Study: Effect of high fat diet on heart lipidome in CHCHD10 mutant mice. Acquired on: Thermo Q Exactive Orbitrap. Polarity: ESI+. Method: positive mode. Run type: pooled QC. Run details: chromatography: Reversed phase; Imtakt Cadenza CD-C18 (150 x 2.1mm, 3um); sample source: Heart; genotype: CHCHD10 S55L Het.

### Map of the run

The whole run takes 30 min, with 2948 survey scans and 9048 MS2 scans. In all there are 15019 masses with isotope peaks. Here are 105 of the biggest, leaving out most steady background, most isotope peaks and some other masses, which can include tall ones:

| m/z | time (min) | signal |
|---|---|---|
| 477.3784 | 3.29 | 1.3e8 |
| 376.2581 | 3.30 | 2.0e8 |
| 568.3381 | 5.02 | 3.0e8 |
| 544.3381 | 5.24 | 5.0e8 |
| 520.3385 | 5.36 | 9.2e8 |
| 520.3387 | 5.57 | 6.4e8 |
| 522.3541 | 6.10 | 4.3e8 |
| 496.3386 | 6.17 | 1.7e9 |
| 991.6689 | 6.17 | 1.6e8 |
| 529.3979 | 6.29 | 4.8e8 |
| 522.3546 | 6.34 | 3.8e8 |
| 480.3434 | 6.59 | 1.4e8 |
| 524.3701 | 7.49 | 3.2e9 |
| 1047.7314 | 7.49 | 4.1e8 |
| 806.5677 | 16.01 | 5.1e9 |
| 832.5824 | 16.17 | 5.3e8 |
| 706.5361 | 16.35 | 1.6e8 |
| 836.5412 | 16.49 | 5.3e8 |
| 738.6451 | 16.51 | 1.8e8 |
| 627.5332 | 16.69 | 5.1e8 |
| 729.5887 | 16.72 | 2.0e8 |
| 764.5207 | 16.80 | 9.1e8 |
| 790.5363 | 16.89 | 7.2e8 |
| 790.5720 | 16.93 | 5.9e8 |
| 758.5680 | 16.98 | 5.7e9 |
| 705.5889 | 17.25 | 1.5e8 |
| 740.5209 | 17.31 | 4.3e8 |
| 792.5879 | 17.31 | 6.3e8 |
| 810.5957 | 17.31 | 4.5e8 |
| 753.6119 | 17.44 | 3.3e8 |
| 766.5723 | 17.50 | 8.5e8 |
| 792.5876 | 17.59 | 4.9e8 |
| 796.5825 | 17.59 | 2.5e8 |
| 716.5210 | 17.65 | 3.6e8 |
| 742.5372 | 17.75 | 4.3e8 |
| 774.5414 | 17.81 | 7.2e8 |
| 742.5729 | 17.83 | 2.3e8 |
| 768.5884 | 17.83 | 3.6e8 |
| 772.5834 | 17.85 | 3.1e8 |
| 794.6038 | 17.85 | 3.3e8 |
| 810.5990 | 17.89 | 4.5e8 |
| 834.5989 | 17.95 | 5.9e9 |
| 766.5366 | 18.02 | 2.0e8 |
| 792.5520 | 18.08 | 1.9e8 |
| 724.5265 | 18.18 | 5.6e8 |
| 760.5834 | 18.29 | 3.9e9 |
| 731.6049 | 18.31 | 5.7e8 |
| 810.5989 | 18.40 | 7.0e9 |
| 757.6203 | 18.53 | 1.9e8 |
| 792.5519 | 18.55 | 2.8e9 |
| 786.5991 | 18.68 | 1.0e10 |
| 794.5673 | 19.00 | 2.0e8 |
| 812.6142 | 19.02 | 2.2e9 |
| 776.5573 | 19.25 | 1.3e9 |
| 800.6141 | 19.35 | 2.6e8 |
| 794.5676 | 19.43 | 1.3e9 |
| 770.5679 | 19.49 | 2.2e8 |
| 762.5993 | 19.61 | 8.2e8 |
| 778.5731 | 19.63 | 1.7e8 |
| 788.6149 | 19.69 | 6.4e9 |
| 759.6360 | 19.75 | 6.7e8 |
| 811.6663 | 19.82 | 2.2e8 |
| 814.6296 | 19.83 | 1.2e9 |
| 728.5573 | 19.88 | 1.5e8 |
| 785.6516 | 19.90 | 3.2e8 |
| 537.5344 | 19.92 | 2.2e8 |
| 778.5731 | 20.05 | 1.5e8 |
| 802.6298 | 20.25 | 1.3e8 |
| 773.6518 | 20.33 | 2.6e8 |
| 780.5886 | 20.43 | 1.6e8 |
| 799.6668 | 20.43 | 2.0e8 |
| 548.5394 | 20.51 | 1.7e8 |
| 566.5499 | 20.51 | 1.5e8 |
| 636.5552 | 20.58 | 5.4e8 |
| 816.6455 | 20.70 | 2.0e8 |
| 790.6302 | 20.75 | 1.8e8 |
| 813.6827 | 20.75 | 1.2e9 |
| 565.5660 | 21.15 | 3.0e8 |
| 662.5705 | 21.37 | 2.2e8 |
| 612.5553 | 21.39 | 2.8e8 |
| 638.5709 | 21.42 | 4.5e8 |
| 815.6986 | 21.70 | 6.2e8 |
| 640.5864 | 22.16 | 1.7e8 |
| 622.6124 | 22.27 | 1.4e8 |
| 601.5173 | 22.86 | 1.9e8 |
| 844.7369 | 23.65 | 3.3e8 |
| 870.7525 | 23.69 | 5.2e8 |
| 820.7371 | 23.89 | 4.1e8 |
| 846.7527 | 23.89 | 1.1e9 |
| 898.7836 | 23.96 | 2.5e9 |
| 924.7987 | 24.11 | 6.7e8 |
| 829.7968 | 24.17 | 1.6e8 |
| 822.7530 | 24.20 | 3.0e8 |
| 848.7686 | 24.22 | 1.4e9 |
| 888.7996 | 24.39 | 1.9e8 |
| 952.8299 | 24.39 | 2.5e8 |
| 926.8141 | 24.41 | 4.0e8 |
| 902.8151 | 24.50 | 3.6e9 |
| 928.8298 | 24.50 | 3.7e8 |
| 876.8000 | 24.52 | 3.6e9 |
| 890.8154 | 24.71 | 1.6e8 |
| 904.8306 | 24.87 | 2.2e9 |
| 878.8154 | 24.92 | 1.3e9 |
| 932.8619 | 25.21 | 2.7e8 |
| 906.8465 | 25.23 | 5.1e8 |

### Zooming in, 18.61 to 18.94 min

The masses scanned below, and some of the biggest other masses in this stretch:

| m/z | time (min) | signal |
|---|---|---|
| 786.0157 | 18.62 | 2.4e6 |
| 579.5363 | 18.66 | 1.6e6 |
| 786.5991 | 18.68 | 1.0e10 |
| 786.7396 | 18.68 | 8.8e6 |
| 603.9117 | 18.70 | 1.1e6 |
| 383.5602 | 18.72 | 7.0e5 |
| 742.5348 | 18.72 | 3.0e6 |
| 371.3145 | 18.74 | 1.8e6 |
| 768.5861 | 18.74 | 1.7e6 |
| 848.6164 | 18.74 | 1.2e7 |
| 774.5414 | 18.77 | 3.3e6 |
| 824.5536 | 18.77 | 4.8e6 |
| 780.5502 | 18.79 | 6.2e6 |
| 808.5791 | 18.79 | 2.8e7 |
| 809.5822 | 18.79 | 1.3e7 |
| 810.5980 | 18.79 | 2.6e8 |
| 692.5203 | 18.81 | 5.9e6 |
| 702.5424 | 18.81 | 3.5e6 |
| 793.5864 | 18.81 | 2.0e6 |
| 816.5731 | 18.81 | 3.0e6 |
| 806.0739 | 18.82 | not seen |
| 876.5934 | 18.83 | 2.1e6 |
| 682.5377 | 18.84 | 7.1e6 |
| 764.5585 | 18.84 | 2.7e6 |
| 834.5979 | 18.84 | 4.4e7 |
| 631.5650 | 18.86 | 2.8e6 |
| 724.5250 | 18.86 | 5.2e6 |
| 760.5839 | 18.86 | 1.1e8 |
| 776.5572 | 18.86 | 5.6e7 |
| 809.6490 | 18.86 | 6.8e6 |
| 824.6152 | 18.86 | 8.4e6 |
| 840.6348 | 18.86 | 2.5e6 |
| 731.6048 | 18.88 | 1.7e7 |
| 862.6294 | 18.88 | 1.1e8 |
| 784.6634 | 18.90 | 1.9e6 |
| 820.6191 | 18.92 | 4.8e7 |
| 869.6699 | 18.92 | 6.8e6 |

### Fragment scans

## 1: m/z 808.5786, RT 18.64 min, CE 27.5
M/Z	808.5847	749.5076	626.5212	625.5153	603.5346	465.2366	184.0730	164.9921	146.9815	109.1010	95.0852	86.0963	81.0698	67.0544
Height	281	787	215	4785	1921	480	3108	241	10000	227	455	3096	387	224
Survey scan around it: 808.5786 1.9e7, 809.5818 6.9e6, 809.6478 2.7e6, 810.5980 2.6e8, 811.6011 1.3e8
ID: Likely formula C44H84NO8P ([M+Na]+, ion C44H84NNaO8P+). Likely class: Glycerophospholipids.
Peaks:
- 86.0963 = C5H12N+
- 95.0852 = C7H11+
- 146.9815 = C2H5NaO4P+
- 465.2366 = C23H39NaO6P+
- 603.5346 = C39H71O4+
- 749.5076 = C41H75NaO8P+
- 808.5847 = precursor

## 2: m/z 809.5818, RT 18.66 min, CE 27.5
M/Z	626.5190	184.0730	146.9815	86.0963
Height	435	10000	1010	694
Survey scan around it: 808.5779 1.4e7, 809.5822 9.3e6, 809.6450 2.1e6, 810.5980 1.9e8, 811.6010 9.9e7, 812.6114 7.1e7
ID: Ion formula probably C45H82N2O8P+. This ion alone may not settle the call.
Peaks:
- 86.0963 = C5H12N+

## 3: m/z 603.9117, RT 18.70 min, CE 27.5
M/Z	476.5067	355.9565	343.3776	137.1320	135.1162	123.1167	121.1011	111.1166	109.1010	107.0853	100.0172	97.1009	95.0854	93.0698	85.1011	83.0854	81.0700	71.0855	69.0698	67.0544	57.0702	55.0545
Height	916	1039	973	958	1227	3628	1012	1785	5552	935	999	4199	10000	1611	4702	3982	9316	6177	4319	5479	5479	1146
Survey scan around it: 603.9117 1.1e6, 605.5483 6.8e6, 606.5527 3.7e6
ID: By mass alone: 137.1320 C10H17+, 135.1162 C10H15+, 123.1167 C9H15+, 121.1011 C9H13+, 111.1166 C8H15+, 109.1010 C8H13+, 107.0853 C8H11+, 97.1009 C7H13+, 95.0854 C7H11+, 93.0698 C7H9+, 85.1011 C6H13+, 83.0854 C6H11+, 81.0700 C6H9+, 71.0855 C5H11+, 69.0698 C5H9+, 67.0544 C5H7+, 57.0702 C4H9+, 55.0545 C4H7+.

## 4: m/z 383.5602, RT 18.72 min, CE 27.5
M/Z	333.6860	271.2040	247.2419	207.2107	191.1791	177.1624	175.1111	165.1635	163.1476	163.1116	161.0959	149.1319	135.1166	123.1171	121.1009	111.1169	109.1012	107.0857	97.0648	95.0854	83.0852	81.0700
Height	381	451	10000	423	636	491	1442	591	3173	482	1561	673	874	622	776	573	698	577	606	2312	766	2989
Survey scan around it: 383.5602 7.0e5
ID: By mass alone: 165.1635 C12H21+, 163.1476 C12H19+, 149.1319 C11H17+, 135.1166 C10H15+, 123.1171 C9H15+, 121.1009 C9H13+, 111.1169 C8H15+, 109.1012 C8H13+, 107.0857 C8H11+, 97.0648 C6H9O+, 95.0854 C7H11+, 83.0852 C6H11+, 81.0700 C6H9+.

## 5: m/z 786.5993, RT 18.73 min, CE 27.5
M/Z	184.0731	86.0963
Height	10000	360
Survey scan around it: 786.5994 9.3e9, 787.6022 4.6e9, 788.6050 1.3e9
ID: The ion is C44H85NO8P+. Likely class: Glycerophospholipids.

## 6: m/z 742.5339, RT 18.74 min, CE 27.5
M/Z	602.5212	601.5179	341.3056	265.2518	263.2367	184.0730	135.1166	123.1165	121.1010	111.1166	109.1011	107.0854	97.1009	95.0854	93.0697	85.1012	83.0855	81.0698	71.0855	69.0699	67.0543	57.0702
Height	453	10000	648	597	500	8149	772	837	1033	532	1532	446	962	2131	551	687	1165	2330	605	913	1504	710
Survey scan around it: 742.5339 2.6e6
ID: The ion is C41H77NO8P+. Likely class: Glycerophospholipids.
Peaks:
- 57.0702 = C4H9+
- 67.0543 = C5H7+
- 69.0699 = C5H9+
- 71.0855 = C5H11+
- 81.0698 = C6H9+
- 83.0855 = C6H11+
- 85.1012 = C6H13+
- 93.0697 = C7H9+
- 95.0854 = C7H11+
- 97.1009 = C7H13+
- 107.0854 = C8H11+
- 109.1011 = C8H13+
- 111.1166 = C8H15+
- 121.1010 = C9H13+
- 123.1165 = C9H15+
- 135.1166 = C10H15+
- 263.2367 = C18H31O+
- 265.2518 = C18H33O+
- 341.3056 = C21H41O3+
- 601.5179 = C39H69O4+

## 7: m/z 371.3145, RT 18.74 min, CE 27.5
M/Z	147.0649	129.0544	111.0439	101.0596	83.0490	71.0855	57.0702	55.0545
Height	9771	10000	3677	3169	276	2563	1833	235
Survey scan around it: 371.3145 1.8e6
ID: [M+H]+, C22H42O4, CCCCC(CC)COC(=O)CCCCC(=O)OCC(CC)CCCC, Di(2-ethylhexyl) adipate [level 2]. Class: Fatty Acyls.
Peaks:
- 55.0545 = C4H7+
- 57.0702 = C4H9+ from *CCCC
- 71.0855 = C5H11+
- 101.0596 = C5H9O2+
- 111.0439 = C6H7O2+
- 129.0544 = C6H9O3+
- 147.0649 = C6H11O4+

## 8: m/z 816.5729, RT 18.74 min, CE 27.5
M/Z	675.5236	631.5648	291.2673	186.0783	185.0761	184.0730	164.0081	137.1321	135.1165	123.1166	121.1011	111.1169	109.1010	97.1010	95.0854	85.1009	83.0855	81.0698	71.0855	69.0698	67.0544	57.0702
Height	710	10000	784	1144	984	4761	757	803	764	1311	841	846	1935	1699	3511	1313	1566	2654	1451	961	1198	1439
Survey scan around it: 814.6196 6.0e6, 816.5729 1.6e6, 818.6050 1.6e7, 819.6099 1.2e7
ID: Fragments are those of a phosphatidylserine. Mass fits PS 38:2, C44H82NO10P, as [M+H]+.
Peaks:
- 57.0702 = C4H9+
- 67.0544 = C5H7+
- 69.0698 = C5H9+
- 71.0855 = C5H11+
- 81.0698 = C6H9+
- 83.0855 = C6H11+
- 85.1009 = C6H13+
- 95.0854 = C7H11+
- 97.1010 = C7H13+
- 109.1010 = C8H13+
- 111.1169 = C8H15+
- 121.1011 = C9H13+
- 123.1166 = C9H15+
- 135.1165 = C10H15+
- 137.1321 = C10H17+
- 291.2673 = C20H35O+
- 631.5648 = C41H75O4+

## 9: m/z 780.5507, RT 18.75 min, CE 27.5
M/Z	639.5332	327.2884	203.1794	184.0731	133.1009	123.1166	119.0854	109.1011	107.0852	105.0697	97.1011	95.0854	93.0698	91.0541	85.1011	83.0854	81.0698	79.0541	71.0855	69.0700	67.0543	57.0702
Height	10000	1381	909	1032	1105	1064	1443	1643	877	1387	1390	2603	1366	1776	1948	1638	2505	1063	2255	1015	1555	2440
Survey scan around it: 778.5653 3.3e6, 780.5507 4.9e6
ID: The ion is C42H80NNaO8P+. Likely class: Glycerophospholipids. This ion alone may not settle the call.
Peaks:
- 57.0702 = C4H9+
- 67.0543 = C5H7+
- 69.0700 = C5H9+
- 71.0855 = C5H11+
- 79.0541 = C6H7+
- 81.0698 = C6H9+
- 83.0854 = C6H11+
- 85.1011 = C6H13+
- 91.0541 = C7H7+
- 93.0698 = C7H9+
- 95.0854 = C7H11+
- 97.1011 = C7H13+
- 105.0697 = C8H9+
- 107.0852 = C8H11+
- 109.1011 = C8H13+
- 119.0854 = C9H11+
- 123.1166 = C9H15+
- 133.1009 = C10H13+
- 203.1794 = C15H23+
- 327.2884 = C20H39O3+

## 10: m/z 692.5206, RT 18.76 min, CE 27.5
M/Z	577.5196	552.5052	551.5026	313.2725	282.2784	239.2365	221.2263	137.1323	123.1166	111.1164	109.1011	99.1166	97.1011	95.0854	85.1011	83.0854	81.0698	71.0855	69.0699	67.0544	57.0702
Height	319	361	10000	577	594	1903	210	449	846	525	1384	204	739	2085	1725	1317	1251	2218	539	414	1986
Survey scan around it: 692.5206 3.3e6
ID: Fragments are those of a phosphatidylethanolamine. Mass fits PE 32:0, C37H74NO8P, as [M+H]+.
Peaks:
- 57.0702 = C4H9+
- 67.0544 = C5H7+
- 69.0699 = C5H9+
- 71.0855 = C5H11+
- 81.0698 = C6H9+
- 83.0854 = C6H11+
- 85.1011 = C6H13+
- 95.0854 = C7H11+
- 97.1011 = C7H13+
- 109.1011 = C8H13+
- 111.1164 = C8H15+
- 123.1166 = C9H15+
- 137.1323 = C10H17+
- 239.2365 = C16H31O+
- 282.2784 = C18H36NO+
- 313.2725 = C19H37O3+
- 551.5026 = C35H67O4+

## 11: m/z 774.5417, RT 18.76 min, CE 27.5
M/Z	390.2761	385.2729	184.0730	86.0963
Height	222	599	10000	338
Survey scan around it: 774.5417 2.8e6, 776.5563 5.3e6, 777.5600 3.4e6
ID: Ion formula probably C45H77NO7P+.
Peaks:
- 385.2729 = C25H37O3+

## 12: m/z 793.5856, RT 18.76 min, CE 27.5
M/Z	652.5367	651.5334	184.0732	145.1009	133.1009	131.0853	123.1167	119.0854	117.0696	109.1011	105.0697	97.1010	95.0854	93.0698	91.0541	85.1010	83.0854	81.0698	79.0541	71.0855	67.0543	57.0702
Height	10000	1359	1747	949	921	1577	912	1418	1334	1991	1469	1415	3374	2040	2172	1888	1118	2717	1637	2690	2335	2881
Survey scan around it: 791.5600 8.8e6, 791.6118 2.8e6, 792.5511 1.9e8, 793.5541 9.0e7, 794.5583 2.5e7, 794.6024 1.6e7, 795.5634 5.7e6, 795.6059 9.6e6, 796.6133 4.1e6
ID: Ion formula probably C45H82N2O7P+. This ion alone may not settle the call. The spectrum may be mixed.
Peaks:
- 57.0702 = C4H9+
- 67.0543 = C5H7+
- 71.0855 = C5H11+
- 79.0541 = C6H7+
- 81.0698 = C6H9+
- 83.0854 = C6H11+
- 85.1010 = C6H13+
- 91.0541 = C7H7+
- 93.0698 = C7H9+
- 95.0854 = C7H11+
- 97.1010 = C7H13+
- 105.0697 = C8H9+
- 109.1011 = C8H13+
- 117.0696 = C9H9+
- 119.0854 = C9H11+
- 123.1167 = C9H15+
- 131.0853 = C10H11+
- 133.1009 = C10H13+
- 145.1009 = C11H13+

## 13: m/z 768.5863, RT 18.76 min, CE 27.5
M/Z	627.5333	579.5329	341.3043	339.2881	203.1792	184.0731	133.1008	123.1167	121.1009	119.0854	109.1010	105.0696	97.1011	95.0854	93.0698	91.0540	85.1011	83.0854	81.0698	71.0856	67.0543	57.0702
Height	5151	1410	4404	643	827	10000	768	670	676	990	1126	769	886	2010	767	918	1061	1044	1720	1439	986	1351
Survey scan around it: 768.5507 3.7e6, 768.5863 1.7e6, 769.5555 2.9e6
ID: Ion formula probably C44H83NO7P+. Likely class: Glycerophospholipids. This scan alone may not settle the call. The spectrum may be mixed.
Peaks:
- 57.0702 = C4H9+
- 67.0543 = C5H7+
- 71.0856 = C5H11+
- 81.0698 = C6H9+
- 83.0854 = C6H11+
- 85.1011 = C6H13+
- 91.0540 = C7H7+
- 93.0698 = C7H9+
- 95.0854 = C7H11+
- 97.1011 = C7H13+
- 105.0696 = C8H9+
- 109.1010 = C8H13+
- 119.0854 = C9H11+
- 121.1009 = C9H13+
- 123.1167 = C9H15+
- 133.1008 = C10H13+
- 203.1792 = C15H23+
- 339.2881 = C21H39O3+
- 341.3043 = C21H41O3+
- 579.5329 = C37H71O4+
- 627.5333 = C41H71O4+

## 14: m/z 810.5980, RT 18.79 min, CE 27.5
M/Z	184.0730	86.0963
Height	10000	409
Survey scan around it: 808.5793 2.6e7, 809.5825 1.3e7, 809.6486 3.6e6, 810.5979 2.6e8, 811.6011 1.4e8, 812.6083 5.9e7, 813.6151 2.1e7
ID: Likely formula C46H84NO8P ([M+H]+, ion C46H85NO8P+). Likely class: Glycerophospholipids.
Peaks:
- 86.0963 = C5H12N+

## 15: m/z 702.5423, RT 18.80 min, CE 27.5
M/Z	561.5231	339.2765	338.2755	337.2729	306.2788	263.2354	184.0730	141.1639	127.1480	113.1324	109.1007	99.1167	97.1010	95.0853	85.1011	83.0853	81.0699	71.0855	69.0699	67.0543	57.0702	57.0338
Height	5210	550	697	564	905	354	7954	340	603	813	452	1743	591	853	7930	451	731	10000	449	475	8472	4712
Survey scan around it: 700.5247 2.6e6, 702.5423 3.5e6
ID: Ion formula probably C39H77NO7P+. Likely class: Glycerophospholipids.
Peaks:
- 57.0338 = C3H5O+
- 57.0702 = C4H9+
- 67.0543 = C5H7+
- 69.0699 = C5H9+
- 71.0855 = C5H11+
- 81.0699 = C6H9+
- 83.0853 = C6H11+
- 85.1011 = C6H13+
- 95.0853 = C7H11+
- 97.1010 = C7H13+
- 99.1167 = C7H15+
- 109.1007 = C8H13+
- 113.1324 = C8H17+
- 127.1480 = C9H19+
- 306.2788 = C20H36NO+
- 337.2729 = C21H37O3+
- 561.5231 = C37H69O3+

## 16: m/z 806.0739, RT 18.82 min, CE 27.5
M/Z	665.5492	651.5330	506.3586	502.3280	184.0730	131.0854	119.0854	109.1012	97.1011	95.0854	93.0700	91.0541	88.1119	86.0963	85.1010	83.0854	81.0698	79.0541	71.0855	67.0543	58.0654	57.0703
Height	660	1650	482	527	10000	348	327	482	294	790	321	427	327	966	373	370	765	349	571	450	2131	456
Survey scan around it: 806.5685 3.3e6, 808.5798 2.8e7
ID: By mass alone: 95.0854 C7H11+, 86.0963 C5H12N+, 81.0698 C6H9+, 71.0855 C5H11+, 58.0654 C3H8N+.

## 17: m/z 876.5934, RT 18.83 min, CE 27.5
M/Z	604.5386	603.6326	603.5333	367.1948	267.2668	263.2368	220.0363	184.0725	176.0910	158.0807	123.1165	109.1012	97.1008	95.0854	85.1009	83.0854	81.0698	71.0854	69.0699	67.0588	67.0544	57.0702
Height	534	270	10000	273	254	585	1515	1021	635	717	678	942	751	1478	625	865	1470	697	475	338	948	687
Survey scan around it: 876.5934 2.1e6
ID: Likely formula C46H86NO12P ([M+H]+, ion C46H87NO12P+). Likely class: Glycerophospholipids.
Peaks:
- 57.0702 = C4H9+
- 67.0544 = C5H7+
- 69.0699 = C5H9+
- 71.0854 = C5H11+
- 81.0698 = C6H9+
- 83.0854 = C6H11+
- 85.1009 = C6H13+
- 95.0854 = C7H11+
- 97.1008 = C7H13+
- 109.1012 = C8H13+
- 123.1165 = C9H15+
- 158.0807 = C7H12NO3+
- 176.0910 = C7H14NO4+
- 220.0363 = C7H11NO5P+
- 263.2368 = C18H31O+
- 603.5333 = C39H71O4+

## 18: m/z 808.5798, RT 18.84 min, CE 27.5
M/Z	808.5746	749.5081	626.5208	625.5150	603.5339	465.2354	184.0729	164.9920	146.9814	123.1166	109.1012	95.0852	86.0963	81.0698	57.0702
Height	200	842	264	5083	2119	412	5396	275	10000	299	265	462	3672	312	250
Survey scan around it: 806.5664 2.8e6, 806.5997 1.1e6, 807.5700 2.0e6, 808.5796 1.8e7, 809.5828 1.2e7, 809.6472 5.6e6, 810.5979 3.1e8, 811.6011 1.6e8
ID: Likely formula C44H84NO8P ([M+Na]+, ion C44H84NNaO8P+). Likely class: Glycerophospholipids.
Peaks:
- 86.0963 = C5H12N+
- 95.0852 = C7H11+
- 146.9814 = C2H5NaO4P+
- 465.2354 = C23H39NaO6P+
- 603.5339 = C39H71O4+
- 749.5081 = C41H75NaO8P+
- 808.5746 = precursor

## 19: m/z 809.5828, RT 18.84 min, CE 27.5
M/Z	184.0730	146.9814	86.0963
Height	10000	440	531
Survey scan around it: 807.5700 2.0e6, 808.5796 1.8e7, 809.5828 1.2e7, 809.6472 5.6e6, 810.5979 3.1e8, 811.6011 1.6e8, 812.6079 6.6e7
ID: Ion formula probably C44H84NNaO8P+. Likely class: Glycerophospholipids. The selected precursor is its M+1 isotope peak.

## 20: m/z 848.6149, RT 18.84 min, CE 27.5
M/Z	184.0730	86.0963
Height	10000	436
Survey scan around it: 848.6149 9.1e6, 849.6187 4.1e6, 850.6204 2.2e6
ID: Likely formula C49H86NO8P ([M+H]+, ion C49H87NO8P+). Likely class: Glycerophospholipids.
Peaks:
- 86.0963 = C5H12N+

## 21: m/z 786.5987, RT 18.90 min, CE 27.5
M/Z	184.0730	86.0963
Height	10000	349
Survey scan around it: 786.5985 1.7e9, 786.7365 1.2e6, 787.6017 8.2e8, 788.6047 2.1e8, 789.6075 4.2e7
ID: The ion is C44H85NO8P+. Likely class: Glycerophospholipids.

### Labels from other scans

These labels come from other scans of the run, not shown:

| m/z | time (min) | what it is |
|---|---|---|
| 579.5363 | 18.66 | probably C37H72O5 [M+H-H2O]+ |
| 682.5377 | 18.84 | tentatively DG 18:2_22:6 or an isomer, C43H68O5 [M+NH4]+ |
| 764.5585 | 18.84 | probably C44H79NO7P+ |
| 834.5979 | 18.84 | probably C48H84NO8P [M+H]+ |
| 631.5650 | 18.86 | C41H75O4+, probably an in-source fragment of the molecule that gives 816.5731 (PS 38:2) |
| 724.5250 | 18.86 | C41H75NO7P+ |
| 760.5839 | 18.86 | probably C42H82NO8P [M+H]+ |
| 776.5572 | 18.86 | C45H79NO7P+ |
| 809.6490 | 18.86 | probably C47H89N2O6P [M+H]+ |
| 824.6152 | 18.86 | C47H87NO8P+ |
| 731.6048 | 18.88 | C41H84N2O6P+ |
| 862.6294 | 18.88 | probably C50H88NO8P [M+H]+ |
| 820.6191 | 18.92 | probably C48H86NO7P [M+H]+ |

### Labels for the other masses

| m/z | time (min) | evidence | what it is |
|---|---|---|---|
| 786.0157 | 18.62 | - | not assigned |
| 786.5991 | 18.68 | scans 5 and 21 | C44H85NO8P+ |
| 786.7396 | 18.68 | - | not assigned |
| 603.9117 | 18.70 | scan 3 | not assigned |
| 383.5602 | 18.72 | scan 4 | not assigned |
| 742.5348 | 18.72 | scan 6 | C41H77NO8P+ |
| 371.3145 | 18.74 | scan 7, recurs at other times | putatively Di(2-ethylhexyl) adipate, C22H42O4 [M+H]+, usually a lab contaminant (perhaps background, or a peak's tail) |
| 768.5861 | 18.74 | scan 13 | tentatively C44H83NO7P+ (the spectrum may be mixed) |
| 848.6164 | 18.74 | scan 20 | probably C49H86NO8P [M+H]+ |
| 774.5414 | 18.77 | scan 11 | tentatively C45H77NO7P+ |
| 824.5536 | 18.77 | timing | probably [M+K]+ of the molecule that gives 808.5791 (C44H84NO8P) |
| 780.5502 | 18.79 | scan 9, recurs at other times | probably C42H80NNaO8P+ (perhaps background, or a peak's tail) |
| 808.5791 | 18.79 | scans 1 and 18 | probably C44H84NO8P [M+Na]+ |
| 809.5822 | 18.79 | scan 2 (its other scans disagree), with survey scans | probably an isotope peak of 808.5791, and not the ion that its scan alone suggests |
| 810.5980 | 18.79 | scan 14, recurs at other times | probably C46H84NO8P [M+H]+ (perhaps background, or a peak's tail) |
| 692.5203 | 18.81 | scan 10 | PE 32:0, C37H74NO8P [M+H]+ |
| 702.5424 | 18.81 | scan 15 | tentatively C39H77NO7P+ |
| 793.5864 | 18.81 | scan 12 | tentatively C45H82N2O7P+ (the spectrum may be mixed) |
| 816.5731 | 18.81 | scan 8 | PS 38:2, C44H82NO10P [M+H]+ |
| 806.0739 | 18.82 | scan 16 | not assigned |
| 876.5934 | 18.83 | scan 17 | probably C46H86NO12P [M+H]+ |
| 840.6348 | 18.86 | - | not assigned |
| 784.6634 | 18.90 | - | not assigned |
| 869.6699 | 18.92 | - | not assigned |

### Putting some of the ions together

- At 18.79 min, 2 masses probably come from one molecule, C44H84NO8P: 808.5791 [M+Na]+ and 824.5536 [M+K]+.
- At 18.81 min, 2 masses probably come from one molecule, PS 38:2 (C44H82NO10P): 816.5731 [M+H]+ and 631.5650 fragment.